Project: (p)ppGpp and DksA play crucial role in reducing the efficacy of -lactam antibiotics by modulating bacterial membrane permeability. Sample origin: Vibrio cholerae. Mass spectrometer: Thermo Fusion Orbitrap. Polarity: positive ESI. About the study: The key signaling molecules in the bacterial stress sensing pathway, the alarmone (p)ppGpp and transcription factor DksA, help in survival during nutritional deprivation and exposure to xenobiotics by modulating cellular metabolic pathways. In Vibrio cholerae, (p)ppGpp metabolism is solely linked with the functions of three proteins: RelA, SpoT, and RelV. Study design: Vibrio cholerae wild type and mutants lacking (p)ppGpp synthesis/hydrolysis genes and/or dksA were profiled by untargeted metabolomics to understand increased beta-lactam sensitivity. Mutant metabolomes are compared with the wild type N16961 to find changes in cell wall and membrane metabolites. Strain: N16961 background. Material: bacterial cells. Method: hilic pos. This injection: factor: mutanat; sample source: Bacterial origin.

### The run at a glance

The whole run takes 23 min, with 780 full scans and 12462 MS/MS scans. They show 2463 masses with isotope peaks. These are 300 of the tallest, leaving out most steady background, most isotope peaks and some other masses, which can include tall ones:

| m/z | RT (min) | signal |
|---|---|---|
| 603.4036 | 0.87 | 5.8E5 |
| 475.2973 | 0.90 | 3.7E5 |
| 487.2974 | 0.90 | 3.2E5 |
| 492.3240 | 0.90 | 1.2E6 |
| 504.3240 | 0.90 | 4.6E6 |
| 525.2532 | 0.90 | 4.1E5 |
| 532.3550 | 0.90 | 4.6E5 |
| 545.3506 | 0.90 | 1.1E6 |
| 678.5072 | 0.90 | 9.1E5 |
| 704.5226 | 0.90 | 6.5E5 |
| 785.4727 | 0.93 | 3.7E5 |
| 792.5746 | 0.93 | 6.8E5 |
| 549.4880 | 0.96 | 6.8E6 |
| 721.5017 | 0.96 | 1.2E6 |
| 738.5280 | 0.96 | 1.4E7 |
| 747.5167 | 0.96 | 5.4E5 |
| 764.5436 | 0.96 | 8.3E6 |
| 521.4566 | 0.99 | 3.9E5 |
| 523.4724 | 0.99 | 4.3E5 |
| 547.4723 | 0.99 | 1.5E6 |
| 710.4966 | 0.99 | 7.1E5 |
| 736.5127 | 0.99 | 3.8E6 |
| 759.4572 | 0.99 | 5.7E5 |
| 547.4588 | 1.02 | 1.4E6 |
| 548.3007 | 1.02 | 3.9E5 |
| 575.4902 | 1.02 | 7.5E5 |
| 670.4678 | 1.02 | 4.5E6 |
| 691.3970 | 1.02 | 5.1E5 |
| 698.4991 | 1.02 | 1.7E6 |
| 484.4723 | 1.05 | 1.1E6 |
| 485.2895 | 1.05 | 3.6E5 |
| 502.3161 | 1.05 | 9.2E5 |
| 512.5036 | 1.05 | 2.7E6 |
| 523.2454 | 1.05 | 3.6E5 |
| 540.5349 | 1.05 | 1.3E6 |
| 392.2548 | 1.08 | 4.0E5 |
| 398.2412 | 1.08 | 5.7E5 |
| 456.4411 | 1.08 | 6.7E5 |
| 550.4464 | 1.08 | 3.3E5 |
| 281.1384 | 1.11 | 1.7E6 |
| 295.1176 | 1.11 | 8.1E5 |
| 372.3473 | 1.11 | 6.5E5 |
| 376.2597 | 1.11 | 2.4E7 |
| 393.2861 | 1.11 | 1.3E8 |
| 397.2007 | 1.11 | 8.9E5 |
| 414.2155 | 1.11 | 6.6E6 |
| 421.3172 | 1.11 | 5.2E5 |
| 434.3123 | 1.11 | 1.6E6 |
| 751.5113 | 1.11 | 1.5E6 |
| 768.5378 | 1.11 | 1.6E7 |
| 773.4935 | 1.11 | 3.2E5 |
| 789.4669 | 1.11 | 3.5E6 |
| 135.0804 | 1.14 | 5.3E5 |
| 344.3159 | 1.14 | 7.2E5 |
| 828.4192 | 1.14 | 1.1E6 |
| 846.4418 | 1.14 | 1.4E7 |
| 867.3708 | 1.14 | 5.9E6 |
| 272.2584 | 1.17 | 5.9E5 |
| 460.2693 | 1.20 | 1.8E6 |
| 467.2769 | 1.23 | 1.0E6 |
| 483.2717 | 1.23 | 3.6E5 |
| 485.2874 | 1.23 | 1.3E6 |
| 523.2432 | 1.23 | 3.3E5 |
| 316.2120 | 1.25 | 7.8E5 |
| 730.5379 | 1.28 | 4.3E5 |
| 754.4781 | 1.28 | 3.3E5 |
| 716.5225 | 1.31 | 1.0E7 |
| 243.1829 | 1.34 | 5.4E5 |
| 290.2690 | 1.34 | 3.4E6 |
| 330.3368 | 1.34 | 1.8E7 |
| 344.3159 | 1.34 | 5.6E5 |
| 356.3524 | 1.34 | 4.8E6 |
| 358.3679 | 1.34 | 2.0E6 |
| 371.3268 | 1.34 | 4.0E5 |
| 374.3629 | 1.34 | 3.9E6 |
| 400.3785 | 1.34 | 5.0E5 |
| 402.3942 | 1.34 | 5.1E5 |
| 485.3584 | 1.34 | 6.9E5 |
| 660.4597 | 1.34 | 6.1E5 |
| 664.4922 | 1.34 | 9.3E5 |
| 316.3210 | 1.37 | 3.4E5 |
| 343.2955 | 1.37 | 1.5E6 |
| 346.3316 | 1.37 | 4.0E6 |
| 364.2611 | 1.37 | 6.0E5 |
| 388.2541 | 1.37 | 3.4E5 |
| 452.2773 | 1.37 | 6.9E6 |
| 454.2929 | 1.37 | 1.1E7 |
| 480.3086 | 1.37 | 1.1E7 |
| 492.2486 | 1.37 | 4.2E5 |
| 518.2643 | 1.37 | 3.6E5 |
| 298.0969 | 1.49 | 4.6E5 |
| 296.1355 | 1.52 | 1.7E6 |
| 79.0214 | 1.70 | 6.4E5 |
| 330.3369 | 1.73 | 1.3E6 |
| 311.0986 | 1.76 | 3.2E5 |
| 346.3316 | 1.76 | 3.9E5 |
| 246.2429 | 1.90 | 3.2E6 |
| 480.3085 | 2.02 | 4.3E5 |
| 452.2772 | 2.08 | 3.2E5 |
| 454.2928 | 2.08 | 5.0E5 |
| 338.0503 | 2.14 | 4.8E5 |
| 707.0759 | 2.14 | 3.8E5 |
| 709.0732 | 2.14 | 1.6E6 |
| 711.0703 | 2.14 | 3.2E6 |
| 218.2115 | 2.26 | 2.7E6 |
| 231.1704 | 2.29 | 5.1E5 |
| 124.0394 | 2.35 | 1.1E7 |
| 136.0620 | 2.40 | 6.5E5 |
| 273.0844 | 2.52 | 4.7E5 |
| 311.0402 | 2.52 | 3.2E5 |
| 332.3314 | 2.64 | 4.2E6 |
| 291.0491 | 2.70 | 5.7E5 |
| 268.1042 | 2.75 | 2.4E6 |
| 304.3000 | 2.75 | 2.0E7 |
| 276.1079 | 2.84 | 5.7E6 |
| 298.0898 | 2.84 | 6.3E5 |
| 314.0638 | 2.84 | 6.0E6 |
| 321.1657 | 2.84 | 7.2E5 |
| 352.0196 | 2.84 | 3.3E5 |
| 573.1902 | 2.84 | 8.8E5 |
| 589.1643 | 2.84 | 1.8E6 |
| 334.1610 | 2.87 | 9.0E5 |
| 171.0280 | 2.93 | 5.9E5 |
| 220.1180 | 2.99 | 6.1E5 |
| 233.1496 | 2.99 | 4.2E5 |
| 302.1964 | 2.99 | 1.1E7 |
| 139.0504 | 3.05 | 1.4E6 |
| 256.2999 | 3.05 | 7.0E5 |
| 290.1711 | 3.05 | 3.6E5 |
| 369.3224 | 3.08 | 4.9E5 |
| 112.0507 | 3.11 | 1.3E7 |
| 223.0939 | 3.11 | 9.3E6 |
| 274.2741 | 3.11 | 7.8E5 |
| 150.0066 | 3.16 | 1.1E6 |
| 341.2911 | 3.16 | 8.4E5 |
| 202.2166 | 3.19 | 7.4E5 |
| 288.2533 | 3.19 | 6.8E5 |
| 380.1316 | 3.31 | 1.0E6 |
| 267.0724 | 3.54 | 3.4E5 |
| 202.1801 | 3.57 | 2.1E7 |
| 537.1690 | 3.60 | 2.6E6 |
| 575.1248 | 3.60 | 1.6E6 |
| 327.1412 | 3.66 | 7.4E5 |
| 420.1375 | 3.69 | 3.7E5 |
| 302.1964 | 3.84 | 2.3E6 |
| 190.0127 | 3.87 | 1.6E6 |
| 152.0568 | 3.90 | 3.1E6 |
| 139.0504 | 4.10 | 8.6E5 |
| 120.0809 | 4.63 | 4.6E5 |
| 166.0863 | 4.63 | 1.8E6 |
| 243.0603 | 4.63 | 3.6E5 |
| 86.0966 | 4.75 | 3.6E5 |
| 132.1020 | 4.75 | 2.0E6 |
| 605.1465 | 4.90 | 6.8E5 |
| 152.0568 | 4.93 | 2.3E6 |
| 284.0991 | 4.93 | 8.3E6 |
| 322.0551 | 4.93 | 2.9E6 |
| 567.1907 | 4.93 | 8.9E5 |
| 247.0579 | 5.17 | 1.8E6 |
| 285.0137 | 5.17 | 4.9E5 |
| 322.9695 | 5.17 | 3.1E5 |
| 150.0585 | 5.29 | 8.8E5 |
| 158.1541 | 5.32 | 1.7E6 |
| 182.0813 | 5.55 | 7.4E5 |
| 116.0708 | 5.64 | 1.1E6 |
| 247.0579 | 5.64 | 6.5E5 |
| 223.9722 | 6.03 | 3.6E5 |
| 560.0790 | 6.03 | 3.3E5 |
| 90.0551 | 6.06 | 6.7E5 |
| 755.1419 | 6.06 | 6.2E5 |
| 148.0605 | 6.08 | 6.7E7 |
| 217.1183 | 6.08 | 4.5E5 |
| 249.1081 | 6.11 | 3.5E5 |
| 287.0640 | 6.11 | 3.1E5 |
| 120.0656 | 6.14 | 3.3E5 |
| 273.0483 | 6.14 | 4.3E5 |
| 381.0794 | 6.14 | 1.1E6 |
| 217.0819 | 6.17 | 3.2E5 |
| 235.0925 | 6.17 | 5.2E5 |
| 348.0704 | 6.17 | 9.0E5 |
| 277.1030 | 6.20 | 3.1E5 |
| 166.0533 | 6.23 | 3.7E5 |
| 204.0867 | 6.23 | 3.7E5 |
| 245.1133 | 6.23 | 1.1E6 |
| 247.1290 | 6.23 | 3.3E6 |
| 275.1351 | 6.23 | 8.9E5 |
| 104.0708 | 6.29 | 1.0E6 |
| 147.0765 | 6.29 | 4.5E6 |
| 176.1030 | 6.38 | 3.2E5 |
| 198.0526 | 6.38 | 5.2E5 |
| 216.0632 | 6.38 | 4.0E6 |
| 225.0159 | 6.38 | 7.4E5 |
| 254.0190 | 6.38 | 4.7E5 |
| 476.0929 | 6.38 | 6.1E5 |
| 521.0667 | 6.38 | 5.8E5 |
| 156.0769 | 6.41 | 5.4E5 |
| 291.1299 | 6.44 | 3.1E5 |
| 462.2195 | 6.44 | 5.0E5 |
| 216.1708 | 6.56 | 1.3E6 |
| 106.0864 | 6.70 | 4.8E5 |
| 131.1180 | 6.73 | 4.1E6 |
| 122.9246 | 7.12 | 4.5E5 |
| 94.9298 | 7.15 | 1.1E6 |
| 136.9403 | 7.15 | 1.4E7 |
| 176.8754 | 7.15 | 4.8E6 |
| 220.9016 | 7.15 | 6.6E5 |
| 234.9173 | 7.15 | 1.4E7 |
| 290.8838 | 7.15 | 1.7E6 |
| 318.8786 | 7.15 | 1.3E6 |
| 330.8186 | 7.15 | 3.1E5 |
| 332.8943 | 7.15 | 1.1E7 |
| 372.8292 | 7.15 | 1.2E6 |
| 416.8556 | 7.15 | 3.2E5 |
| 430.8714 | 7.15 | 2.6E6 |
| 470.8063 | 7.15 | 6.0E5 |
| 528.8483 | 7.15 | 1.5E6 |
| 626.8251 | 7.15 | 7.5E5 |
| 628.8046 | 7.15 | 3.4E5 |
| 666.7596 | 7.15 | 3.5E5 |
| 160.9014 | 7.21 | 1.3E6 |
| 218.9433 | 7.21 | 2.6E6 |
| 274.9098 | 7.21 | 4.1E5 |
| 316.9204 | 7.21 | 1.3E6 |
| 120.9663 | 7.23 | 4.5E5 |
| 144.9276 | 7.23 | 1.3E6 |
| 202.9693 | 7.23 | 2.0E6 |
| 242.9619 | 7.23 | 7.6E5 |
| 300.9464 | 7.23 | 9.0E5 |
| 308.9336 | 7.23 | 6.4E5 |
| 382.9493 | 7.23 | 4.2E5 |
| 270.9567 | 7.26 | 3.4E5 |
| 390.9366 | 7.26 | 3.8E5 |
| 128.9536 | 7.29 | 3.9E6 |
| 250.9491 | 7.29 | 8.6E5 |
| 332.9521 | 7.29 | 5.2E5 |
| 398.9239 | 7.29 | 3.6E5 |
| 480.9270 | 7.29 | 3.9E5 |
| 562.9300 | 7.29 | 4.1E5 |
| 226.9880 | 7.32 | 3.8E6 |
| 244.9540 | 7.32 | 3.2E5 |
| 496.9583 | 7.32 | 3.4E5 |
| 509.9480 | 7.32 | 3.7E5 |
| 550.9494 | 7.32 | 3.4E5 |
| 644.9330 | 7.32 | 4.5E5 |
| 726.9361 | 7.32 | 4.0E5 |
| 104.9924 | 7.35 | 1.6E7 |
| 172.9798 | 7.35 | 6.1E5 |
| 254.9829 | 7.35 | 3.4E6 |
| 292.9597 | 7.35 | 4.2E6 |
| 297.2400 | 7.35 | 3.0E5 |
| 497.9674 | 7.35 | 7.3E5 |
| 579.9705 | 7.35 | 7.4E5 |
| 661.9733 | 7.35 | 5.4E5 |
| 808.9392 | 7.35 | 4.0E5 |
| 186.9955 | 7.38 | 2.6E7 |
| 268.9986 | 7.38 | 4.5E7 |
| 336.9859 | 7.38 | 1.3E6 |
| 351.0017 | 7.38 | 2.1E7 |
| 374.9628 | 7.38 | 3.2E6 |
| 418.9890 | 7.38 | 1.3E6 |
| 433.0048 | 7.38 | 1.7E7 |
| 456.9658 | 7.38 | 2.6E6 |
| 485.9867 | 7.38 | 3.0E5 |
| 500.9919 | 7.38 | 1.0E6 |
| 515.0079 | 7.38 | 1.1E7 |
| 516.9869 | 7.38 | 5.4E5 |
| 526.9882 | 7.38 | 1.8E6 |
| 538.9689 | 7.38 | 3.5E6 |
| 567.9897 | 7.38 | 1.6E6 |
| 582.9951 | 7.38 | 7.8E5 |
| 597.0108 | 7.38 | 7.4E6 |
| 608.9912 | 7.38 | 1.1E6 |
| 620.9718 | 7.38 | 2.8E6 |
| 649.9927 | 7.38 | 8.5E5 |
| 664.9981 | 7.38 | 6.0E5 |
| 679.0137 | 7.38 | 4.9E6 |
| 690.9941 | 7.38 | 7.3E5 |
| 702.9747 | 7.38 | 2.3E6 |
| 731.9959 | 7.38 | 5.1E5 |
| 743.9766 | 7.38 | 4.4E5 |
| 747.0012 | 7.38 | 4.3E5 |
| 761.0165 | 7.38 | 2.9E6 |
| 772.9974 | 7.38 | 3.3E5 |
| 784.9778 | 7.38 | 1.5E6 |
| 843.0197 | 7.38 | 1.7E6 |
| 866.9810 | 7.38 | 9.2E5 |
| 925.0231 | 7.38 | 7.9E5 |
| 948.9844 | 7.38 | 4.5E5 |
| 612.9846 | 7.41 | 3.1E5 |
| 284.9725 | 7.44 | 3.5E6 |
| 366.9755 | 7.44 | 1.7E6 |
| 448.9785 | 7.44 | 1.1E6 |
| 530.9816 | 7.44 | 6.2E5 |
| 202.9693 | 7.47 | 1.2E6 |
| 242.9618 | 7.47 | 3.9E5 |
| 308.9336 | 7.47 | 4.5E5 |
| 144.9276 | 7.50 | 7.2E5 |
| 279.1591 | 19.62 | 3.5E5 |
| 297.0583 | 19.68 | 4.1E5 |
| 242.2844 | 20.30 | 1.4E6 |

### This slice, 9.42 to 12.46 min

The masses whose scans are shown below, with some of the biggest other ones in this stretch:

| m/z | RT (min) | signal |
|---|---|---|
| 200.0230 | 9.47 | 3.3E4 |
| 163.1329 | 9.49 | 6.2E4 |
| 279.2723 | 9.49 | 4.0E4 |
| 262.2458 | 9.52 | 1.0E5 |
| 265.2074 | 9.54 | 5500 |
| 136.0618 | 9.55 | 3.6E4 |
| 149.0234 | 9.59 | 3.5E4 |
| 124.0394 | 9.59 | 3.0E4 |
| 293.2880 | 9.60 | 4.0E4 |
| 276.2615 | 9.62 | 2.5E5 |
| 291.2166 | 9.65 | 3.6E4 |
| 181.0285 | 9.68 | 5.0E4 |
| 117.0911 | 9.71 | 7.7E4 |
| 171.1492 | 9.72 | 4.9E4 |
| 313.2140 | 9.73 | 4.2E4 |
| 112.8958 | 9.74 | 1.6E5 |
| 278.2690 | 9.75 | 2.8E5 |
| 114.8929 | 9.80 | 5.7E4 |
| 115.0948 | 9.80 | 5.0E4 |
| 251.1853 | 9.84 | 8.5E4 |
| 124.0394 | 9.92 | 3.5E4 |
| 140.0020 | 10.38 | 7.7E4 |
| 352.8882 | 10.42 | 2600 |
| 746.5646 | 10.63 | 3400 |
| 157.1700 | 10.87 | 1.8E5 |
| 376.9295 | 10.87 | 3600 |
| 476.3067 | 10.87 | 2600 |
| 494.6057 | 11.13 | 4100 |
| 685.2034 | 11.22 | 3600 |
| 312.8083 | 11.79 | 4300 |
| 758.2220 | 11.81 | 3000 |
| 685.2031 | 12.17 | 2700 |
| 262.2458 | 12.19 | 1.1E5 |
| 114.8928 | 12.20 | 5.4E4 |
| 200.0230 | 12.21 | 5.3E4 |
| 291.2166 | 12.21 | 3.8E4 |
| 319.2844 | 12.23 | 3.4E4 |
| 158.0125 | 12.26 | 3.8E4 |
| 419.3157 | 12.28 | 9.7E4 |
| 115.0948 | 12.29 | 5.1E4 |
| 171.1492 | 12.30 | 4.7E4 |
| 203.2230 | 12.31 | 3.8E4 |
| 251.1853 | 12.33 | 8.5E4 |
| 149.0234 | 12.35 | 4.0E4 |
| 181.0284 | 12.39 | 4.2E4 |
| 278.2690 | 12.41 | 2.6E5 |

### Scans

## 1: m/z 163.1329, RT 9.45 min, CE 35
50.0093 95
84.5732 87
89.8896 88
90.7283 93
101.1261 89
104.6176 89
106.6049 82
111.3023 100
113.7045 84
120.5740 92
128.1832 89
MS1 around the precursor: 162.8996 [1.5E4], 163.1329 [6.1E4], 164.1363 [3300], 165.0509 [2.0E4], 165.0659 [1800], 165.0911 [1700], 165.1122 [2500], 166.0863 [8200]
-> Best ion formula, uncertain: C8H19O3+. Much of the strong signal is not assigned to this ion.

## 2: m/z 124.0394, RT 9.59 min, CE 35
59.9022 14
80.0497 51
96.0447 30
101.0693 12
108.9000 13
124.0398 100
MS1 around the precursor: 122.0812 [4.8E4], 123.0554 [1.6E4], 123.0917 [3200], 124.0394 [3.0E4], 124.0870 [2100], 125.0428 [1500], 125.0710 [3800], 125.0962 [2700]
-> Assigned product ions: 96.0447 C5H6NO+, 80.0497 C5H6N+. [M+H]+ of C6H5NO2; best candidate, uncertain: nicotinic acid, O=C(O)c1cccnc1. (p = 0.51). Class: Pyridines and derivatives.
Candidates for C6H5NO2 [M+H]+, with the chance of each:
  nicotinic acid, O=C(O)c1cccnc1, p=51%
  Isonicotinic acid, O=C(O)c1ccncc1, p=20%
  none of these, p=29%

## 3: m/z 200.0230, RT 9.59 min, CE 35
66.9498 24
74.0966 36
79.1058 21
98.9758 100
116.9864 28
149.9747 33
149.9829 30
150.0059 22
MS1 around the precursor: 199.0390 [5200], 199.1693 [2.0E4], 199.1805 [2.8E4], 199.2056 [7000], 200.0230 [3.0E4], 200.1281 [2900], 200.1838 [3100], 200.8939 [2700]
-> Likely inorganic or metal-containing ion. (p = 0.80)

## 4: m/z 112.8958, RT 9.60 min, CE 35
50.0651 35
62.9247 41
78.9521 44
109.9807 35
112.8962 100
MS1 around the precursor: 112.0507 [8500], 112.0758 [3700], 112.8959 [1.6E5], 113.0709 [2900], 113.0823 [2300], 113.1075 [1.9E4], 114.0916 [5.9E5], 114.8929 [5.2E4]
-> Likely inorganic or metal-containing ion. (p = 0.65)

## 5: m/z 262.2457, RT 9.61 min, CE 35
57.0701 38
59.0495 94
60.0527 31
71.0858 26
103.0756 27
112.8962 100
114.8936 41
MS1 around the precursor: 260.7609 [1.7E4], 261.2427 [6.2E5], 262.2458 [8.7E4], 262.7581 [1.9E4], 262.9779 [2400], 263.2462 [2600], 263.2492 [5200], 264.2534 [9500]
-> Likely formula C15H32O3 ([M+H]+, ion C15H33O3+). (p = 0.90) Class: Organooxygen compounds. What was isolated is the M+1 isotope of that ion.

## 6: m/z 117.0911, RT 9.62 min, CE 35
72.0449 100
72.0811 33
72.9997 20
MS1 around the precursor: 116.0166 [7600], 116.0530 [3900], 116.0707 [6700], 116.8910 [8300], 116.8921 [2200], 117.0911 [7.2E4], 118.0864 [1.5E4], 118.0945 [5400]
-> Likely formula C6H12O2 ([M+H]+, ion C6H13O2+). Much of the strong signal is not assigned to this ion.

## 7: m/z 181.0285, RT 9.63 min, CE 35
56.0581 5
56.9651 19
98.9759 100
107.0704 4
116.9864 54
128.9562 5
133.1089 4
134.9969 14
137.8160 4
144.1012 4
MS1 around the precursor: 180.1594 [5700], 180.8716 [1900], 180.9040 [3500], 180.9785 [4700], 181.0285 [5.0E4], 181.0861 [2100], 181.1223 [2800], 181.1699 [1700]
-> Likely inorganic or metal-containing ion. (p = 0.80)

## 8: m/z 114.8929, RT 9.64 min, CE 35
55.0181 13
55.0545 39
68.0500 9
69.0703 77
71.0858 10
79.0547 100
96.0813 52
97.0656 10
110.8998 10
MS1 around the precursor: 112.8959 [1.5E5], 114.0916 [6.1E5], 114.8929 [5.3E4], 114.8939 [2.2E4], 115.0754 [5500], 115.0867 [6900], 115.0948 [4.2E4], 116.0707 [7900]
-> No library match. No confident formula. The spectrum may be mixed.

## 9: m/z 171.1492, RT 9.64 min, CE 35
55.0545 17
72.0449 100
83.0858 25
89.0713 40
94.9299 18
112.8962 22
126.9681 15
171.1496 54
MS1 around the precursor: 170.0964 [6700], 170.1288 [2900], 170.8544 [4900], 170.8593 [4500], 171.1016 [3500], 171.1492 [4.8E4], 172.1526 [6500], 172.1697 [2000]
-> Fragments: 89.0713 C3H9N2O+, 83.0858 C6H11+, 72.0449 C3H6NO+. [M+H]+ of C9H18N2O; best candidate, uncertain: 3-Cyclohexyl-1,1-dimethylurea, CN(C)C(=O)NC1CCCCC1. (p = 0.60).
Candidates for C9H18N2O [M+H]+, with the chance of each:
  3-Cyclohexyl-1,1-dimethylurea, CN(C)C(=O)NC1CCCCC1, p=60%
  N,N,4,4,6-pentamethyl-5,6-dihydro-1,3-oxazin-2-amine, CC1CC(C)(C)N=C(N(C)C)O1, p=5%
  none of these, p=35%

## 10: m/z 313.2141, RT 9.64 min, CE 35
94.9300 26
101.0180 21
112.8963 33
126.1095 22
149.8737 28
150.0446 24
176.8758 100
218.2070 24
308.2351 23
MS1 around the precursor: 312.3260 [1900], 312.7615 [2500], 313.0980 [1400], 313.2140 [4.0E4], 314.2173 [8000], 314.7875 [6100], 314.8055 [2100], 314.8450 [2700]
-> Composition C16H34KO3+; not identified further. This ion alone may not settle the call. Much of the strong signal is not assigned to this ion.

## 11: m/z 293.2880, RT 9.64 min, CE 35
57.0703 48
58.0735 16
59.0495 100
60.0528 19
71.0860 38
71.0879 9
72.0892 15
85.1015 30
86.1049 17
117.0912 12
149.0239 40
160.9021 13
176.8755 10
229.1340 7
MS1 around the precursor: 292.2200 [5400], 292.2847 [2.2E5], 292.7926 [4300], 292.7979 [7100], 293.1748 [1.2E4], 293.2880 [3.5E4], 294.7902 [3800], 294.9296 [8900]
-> Likely formula C16H34O3 ([M+NH4]+, ion C16H38NO3+). What was isolated is the M+1 isotope of that ion. (p = 0.89)

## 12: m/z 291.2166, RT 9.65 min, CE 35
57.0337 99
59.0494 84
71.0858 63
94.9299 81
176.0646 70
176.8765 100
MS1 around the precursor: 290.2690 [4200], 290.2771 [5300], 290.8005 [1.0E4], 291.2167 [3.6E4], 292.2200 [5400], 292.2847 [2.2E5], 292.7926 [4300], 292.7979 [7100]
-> Peaks explained: 71.0858 C5H11+, 59.0494 C3H7O+, 57.0337 C3H5O+. Best ion formula, uncertain: C15H31O5+. Much of the strong signal is not assigned to this ion.

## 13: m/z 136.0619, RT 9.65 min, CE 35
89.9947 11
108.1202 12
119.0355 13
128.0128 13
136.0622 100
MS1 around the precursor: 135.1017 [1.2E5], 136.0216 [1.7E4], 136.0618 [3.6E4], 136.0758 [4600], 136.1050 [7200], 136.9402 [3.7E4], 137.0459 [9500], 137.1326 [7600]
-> Best ion formula, uncertain: C5H6N5+.

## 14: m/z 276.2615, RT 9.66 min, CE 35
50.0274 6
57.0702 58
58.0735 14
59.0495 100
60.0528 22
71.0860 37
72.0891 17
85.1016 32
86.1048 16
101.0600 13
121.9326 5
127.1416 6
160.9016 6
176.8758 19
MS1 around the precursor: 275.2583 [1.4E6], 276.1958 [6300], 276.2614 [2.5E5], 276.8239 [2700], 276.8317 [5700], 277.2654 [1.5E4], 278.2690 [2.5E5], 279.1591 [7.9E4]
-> Likely formula C16H34O3 ([M+H]+, ion C16H35O3+). What was isolated is the M+1 isotope of that ion. (p = 0.92)

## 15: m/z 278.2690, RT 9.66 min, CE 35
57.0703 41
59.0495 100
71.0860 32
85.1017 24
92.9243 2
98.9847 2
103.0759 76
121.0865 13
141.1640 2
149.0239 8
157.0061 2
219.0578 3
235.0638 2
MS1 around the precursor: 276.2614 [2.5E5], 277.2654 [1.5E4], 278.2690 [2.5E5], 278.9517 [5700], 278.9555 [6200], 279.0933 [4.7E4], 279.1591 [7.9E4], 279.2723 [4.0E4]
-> [M+NH4]+ of C15H32O3; a weak lead is 1-[2-(2-methoxyethoxy)ethoxy]decane, CCCCCCCCCCOCCOCCOC or something close to it. (p = 0.52) Class: Organooxygen compounds.

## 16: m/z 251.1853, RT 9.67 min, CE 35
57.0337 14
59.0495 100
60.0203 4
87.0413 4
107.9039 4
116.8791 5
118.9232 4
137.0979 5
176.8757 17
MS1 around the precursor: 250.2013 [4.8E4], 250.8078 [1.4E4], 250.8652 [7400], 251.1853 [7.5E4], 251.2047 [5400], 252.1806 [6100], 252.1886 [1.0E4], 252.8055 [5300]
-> [M+H]+ of C12H26O5; best candidate, uncertain: Tetrapropylene glycol, CC(O)COC(C)COC(C)COC(C)CO. (p = 0.52). Class: Organooxygen compounds.
Candidates for C12H26O5 [M+H]+, with the chance of each:
  Tetrapropylene glycol, CC(O)COC(C)COC(C)COC(C)CO, p=52%
  CC(O)COC(C)COCC(C)OCC(C)O, p=6%
  1-[2-[2-(2-hydroxypropoxy)propoxy]propoxy]propan-2-ol, CC(O)COCC(C)OCC(C)OCC(C)O, p=5%
  CC(O)COCC(C)OC(C)COCC(C)O, p=5%
  3-[3-[3-(3-hydroxypropoxy)propoxy]propoxy]propan-1-ol, OCCCOCCCOCCCOCCCO, p=5%
  none of these, p=27%

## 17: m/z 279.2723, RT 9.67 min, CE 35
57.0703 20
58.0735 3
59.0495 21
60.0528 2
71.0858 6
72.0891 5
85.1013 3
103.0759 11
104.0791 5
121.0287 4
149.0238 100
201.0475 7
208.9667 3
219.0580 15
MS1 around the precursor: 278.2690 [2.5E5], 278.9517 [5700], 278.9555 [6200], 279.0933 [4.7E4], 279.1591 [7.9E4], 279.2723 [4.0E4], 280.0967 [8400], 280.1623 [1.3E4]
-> Composition C15H36NO3+; not identified further. What was isolated is the M+1 isotope of that ion. The spectrum may be mixed.

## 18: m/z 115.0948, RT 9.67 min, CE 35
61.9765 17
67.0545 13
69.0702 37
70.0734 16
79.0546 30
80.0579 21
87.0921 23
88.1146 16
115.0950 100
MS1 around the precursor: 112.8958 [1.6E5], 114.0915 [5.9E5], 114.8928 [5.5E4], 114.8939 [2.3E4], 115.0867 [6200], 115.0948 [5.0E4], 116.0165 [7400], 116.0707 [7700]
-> Composition C6H12NO+; not identified further. What was isolated is the M+1 isotope of that ion. The spectrum may be mixed.

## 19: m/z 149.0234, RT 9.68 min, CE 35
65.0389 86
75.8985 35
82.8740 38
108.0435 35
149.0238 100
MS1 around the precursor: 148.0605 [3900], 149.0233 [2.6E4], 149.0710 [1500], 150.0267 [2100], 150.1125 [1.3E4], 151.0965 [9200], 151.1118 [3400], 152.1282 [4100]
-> Composition C8H5O3+; not identified further. Possibly formed in the source.

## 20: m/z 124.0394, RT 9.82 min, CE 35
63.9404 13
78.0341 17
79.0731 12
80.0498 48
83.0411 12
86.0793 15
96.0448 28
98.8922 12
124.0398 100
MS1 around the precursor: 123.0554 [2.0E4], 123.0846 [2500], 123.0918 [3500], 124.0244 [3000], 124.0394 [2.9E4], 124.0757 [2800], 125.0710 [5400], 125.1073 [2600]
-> Fragment formulas: 96.0448 C5H6NO+, 80.0498 C5H6N+, 78.0341 C5H4N+. [M+H]+ of C6H5NO2; best candidate, uncertain: nicotinic acid, O=C(O)c1cccnc1. (p = 0.61). Class: Pyridines and derivatives.
Candidates for C6H5NO2 [M+H]+, with the chance of each:
  nicotinic acid, O=C(O)c1cccnc1, p=61%
  Isonicotinic acid, O=C(O)c1ccncc1, p=19%
  none of these, p=20%

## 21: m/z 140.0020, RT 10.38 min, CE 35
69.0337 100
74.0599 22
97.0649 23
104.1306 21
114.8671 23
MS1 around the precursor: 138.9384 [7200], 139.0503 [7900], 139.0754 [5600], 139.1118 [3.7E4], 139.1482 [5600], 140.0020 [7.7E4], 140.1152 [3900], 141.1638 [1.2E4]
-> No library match. No confident formula.

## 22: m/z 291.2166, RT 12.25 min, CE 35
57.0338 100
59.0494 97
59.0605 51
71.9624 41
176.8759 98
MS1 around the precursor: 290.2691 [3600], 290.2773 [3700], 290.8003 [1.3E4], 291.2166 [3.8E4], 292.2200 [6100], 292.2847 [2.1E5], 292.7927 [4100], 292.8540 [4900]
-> Assigned ions: 59.0494 C3H7O+, 57.0338 C3H5O+. Best ion formula, uncertain: C15H31O5+. (p = 0.79)

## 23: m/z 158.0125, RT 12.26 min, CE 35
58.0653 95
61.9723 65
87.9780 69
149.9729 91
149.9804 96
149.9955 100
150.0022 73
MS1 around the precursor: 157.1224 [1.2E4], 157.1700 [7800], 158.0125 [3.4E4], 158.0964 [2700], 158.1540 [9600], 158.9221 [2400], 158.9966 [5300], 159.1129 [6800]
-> Likely inorganic or metal-containing ion. This scan alone may not settle the call. (p = 0.78)

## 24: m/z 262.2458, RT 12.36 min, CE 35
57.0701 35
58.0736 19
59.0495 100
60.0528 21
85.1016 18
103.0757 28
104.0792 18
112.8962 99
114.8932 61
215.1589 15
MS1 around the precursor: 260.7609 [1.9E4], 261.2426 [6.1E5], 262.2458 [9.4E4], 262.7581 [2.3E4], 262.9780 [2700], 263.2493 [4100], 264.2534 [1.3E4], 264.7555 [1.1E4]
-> Composition C15H33O3+; not identified further. What was isolated is the M+1 isotope of that ion.

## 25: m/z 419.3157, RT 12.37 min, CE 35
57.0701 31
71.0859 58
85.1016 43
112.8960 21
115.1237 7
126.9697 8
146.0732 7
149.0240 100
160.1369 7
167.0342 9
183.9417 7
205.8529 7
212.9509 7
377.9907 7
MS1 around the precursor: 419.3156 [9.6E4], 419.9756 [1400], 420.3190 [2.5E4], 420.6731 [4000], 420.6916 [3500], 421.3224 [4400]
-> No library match. Ranked ion formulas (unconfirmed): C26H43O4+, score 0.78.

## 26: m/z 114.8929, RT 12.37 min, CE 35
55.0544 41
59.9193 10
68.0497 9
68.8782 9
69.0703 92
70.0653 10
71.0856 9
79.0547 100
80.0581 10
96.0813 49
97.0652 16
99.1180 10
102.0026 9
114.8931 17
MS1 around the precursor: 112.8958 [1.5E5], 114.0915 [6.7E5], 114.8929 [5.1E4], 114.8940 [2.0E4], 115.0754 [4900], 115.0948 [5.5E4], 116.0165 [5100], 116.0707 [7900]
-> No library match. No confident formula. The spectrum may be mixed.

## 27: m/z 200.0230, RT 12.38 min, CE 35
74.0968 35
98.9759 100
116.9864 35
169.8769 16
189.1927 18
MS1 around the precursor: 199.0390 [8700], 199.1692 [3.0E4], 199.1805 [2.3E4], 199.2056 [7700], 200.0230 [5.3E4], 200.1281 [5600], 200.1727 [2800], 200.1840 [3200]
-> Likely inorganic or metal-containing ion. (p = 0.65)

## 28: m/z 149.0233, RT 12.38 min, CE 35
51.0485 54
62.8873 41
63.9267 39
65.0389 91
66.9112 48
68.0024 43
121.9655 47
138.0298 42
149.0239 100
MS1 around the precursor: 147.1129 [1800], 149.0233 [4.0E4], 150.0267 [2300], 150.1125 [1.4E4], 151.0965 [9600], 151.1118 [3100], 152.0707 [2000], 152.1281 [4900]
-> Best ion formula, uncertain: C8H5O3+. Much of the strong signal is not assigned to this ion.

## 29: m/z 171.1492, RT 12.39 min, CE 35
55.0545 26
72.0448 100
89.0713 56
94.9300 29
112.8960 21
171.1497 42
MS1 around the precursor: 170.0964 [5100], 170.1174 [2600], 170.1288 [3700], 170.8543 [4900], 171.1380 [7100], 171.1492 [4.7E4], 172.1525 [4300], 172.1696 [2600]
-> Peaks explained: 89.0713 C3H9N2O+, 72.0448 C3H6NO+, 55.0545 C4H7+. [M+H]+ of C9H18N2O; best candidate, uncertain: 3-Cyclohexyl-1,1-dimethylurea, CN(C)C(=O)NC1CCCCC1. (p = 0.60).
Candidates for C9H18N2O [M+H]+, with the chance of each:
  3-Cyclohexyl-1,1-dimethylurea, CN(C)C(=O)NC1CCCCC1, p=60%
  N,N,4,4,6-pentamethyl-5,6-dihydro-1,3-oxazin-2-amine, CC1CC(C)(C)N=C(N(C)C)O1, p=5%
  none of these, p=35%

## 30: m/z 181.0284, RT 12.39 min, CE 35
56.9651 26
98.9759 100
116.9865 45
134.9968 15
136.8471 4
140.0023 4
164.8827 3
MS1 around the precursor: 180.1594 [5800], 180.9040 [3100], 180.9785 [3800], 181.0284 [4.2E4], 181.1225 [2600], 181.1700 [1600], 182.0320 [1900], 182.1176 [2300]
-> Likely inorganic or metal-containing ion. (p = 0.80)

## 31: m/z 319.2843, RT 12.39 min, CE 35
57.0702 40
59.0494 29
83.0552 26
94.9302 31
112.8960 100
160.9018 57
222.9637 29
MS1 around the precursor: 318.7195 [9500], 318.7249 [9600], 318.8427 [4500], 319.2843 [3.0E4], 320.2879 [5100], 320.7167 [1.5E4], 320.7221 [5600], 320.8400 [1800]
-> Best ion formula, uncertain: C18H39O4+. This scan alone may not settle the call. Much of the strong signal is not assigned to this ion.

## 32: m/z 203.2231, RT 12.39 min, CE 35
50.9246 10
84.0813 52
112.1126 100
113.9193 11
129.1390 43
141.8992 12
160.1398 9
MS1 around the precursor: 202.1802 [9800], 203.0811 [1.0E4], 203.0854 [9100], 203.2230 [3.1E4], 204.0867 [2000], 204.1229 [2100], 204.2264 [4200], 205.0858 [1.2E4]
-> Fragments: 129.1390 C7H17N2+, 84.0813 C5H10N+. [M+H]+ of C10H26N4; best candidate, uncertain: Spermine, NCCCNCCCCNCCCN. Much of the strong signal is not assigned to this ion.

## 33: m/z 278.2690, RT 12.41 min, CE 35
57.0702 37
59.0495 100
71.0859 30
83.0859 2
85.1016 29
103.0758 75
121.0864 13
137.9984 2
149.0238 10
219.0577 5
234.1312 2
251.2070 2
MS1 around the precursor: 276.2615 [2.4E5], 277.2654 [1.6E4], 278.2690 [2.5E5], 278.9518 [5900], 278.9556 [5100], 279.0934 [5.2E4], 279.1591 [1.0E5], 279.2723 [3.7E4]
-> [M+NH4]+ of C15H32O3; a weak lead is 1-[2-(2-methoxyethoxy)ethoxy]decane, CCCCCCCCCCOCCOCCOC or something close to it. (p = 0.52) Class: Organooxygen compounds.

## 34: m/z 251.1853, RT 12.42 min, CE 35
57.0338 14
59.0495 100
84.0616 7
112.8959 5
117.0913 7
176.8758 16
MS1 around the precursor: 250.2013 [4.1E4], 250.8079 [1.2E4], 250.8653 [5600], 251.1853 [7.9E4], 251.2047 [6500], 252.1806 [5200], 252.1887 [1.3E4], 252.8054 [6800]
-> Assigned product ions: 59.0495 C3H7O+, 57.0338 C3H5O+. [M+H]+ of C12H26O5; best candidate, uncertain: Tetrapropylene glycol, CC(O)COC(C)COC(C)COC(C)CO. (p = 0.53). Class: Organooxygen compounds.
Candidates for C12H26O5 [M+H]+, with the chance of each:
  Tetrapropylene glycol, CC(O)COC(C)COC(C)COC(C)CO, p=53%
  CC(O)COC(C)COCC(C)OCC(C)O, p=6%
  1-[2-[2-(2-hydroxypropoxy)propoxy]propoxy]propan-2-ol, CC(O)COCC(C)OCC(C)OCC(C)O, p=5%
  CC(O)COCC(C)OC(C)COCC(C)O, p=5%
  3-[3-[3-(3-hydroxypropoxy)propoxy]propoxy]propan-1-ol, OCCCOCCCOCCCOCCCO, p=5%
  none of these, p=26%

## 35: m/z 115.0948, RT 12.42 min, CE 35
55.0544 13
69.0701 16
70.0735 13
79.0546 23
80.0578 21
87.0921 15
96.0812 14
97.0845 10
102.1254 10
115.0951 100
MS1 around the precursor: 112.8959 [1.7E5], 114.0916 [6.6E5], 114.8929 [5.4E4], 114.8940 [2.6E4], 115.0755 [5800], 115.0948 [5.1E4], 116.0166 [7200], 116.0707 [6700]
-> Composition C6H12NO+; not identified further. What was isolated is the M+1 isotope of that ion. The spectrum may be mixed.

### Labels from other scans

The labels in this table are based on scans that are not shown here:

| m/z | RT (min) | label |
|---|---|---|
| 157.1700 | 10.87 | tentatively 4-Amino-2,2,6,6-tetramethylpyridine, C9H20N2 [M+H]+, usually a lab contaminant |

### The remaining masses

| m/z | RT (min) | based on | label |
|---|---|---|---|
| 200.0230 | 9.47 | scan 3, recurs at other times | probably an inorganic or metal-containing ion (perhaps background, or a peak's tail) |
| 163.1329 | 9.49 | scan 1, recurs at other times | tentatively C8H19O3+ (the spectrum may be mixed) (perhaps background, or a peak's tail) |
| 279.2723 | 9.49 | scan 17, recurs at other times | perhaps an isotope peak of C15H36NO3+ (perhaps background, or a peak's tail) |
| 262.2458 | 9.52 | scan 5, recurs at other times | perhaps an isotope peak of C15H33O3+ (perhaps background, or a peak's tail) |
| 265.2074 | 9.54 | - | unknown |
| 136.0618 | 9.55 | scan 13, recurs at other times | tentatively C5H6N5+ (perhaps background, or a peak's tail) |
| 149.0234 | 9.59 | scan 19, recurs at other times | probably C8H5O3+ (perhaps background, or a peak's tail) |
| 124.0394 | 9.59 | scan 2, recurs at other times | tentatively nicotinic acid, C6H5NO2 [M+H]+ (perhaps background, or a peak's tail) |
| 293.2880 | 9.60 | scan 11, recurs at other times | perhaps an isotope peak of C16H38NO3+ (perhaps background, or a peak's tail) |
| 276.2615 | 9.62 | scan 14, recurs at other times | perhaps an isotope peak of C16H35O3+ (perhaps background, or a peak's tail) |
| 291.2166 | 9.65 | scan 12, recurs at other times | tentatively C15H31O5+ (the spectrum may be mixed) (perhaps background, or a peak's tail) |
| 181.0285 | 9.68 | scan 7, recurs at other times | probably an inorganic or metal-containing ion (perhaps background, or a peak's tail) |
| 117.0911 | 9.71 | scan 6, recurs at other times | probably C6H12O2 [M+H]+ (the spectrum may be mixed) (perhaps background, or a peak's tail) |
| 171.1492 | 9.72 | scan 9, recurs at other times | tentatively 3-Cyclohexyl-1,1-dimethylurea, C9H18N2O [M+H]+ (perhaps background, or a peak's tail) |
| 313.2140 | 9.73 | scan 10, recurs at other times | probably C16H34KO3+ (the spectrum may be mixed) (perhaps background, or a peak's tail) |
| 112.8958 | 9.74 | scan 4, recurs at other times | probably an inorganic or metal-containing ion (perhaps background, or a peak's tail) |
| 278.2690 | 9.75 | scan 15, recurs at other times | tentatively 1-[2-(2-methoxyethoxy)ethoxy]decane or an isomer, C15H32O3 [M+NH4]+, usually a lab contaminant (perhaps background, or a peak's tail) |
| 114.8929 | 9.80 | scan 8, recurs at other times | unknown (perhaps background, or a peak's tail) |
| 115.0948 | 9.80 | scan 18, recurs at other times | perhaps an isotope peak of C6H12NO+ (perhaps background, or a peak's tail) |
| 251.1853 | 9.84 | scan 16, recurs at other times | tentatively Tetrapropylene glycol, C12H26O5 [M+H]+, usually a lab contaminant (perhaps background, or a peak's tail) |
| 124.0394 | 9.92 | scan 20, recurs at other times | tentatively nicotinic acid, C6H5NO2 [M+H]+ (perhaps background, or a peak's tail) |
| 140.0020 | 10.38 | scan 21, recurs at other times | unknown (perhaps background, or a peak's tail) |
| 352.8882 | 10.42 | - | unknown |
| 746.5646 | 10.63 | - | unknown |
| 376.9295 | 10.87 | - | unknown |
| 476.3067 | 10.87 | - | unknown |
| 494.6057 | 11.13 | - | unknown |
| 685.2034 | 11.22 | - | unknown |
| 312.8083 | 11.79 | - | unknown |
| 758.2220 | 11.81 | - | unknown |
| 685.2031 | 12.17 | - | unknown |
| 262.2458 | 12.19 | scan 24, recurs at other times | perhaps an isotope peak of C15H33O3+ (perhaps background, or a peak's tail) |
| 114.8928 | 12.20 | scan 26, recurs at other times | unknown (perhaps background, or a peak's tail) |
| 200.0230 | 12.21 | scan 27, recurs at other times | probably an inorganic or metal-containing ion (perhaps background, or a peak's tail) |
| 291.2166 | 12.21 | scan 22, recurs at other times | tentatively C15H31O5+ (perhaps background, or a peak's tail) |
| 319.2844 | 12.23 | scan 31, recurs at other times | tentatively C18H39O4+ (the spectrum may be mixed) (perhaps background, or a peak's tail) |
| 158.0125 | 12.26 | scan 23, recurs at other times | probably an inorganic or metal-containing ion (perhaps background, or a peak's tail) |
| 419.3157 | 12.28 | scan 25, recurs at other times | unknown (perhaps background, or a peak's tail) |
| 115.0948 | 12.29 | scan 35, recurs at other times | perhaps an isotope peak of C6H12NO+ (perhaps background, or a peak's tail) |
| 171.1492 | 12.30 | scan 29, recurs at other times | tentatively 3-Cyclohexyl-1,1-dimethylurea, C9H18N2O [M+H]+ (perhaps background, or a peak's tail) |
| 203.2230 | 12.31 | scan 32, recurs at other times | tentatively Spermine, C10H26N4 [M+H]+ (the spectrum may be mixed) (perhaps background, or a peak's tail) |
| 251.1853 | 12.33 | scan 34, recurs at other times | tentatively Tetrapropylene glycol, C12H26O5 [M+H]+, usually a lab contaminant (perhaps background, or a peak's tail) |
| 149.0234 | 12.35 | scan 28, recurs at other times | tentatively C8H5O3+ (the spectrum may be mixed) (perhaps background, or a peak's tail) |
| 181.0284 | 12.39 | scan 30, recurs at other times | probably an inorganic or metal-containing ion (perhaps background, or a peak's tail) |
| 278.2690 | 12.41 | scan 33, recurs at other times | tentatively 1-[2-(2-methoxyethoxy)ethoxy]decane or an isomer, C15H32O3 [M+NH4]+, usually a lab contaminant (perhaps background, or a peak's tail) |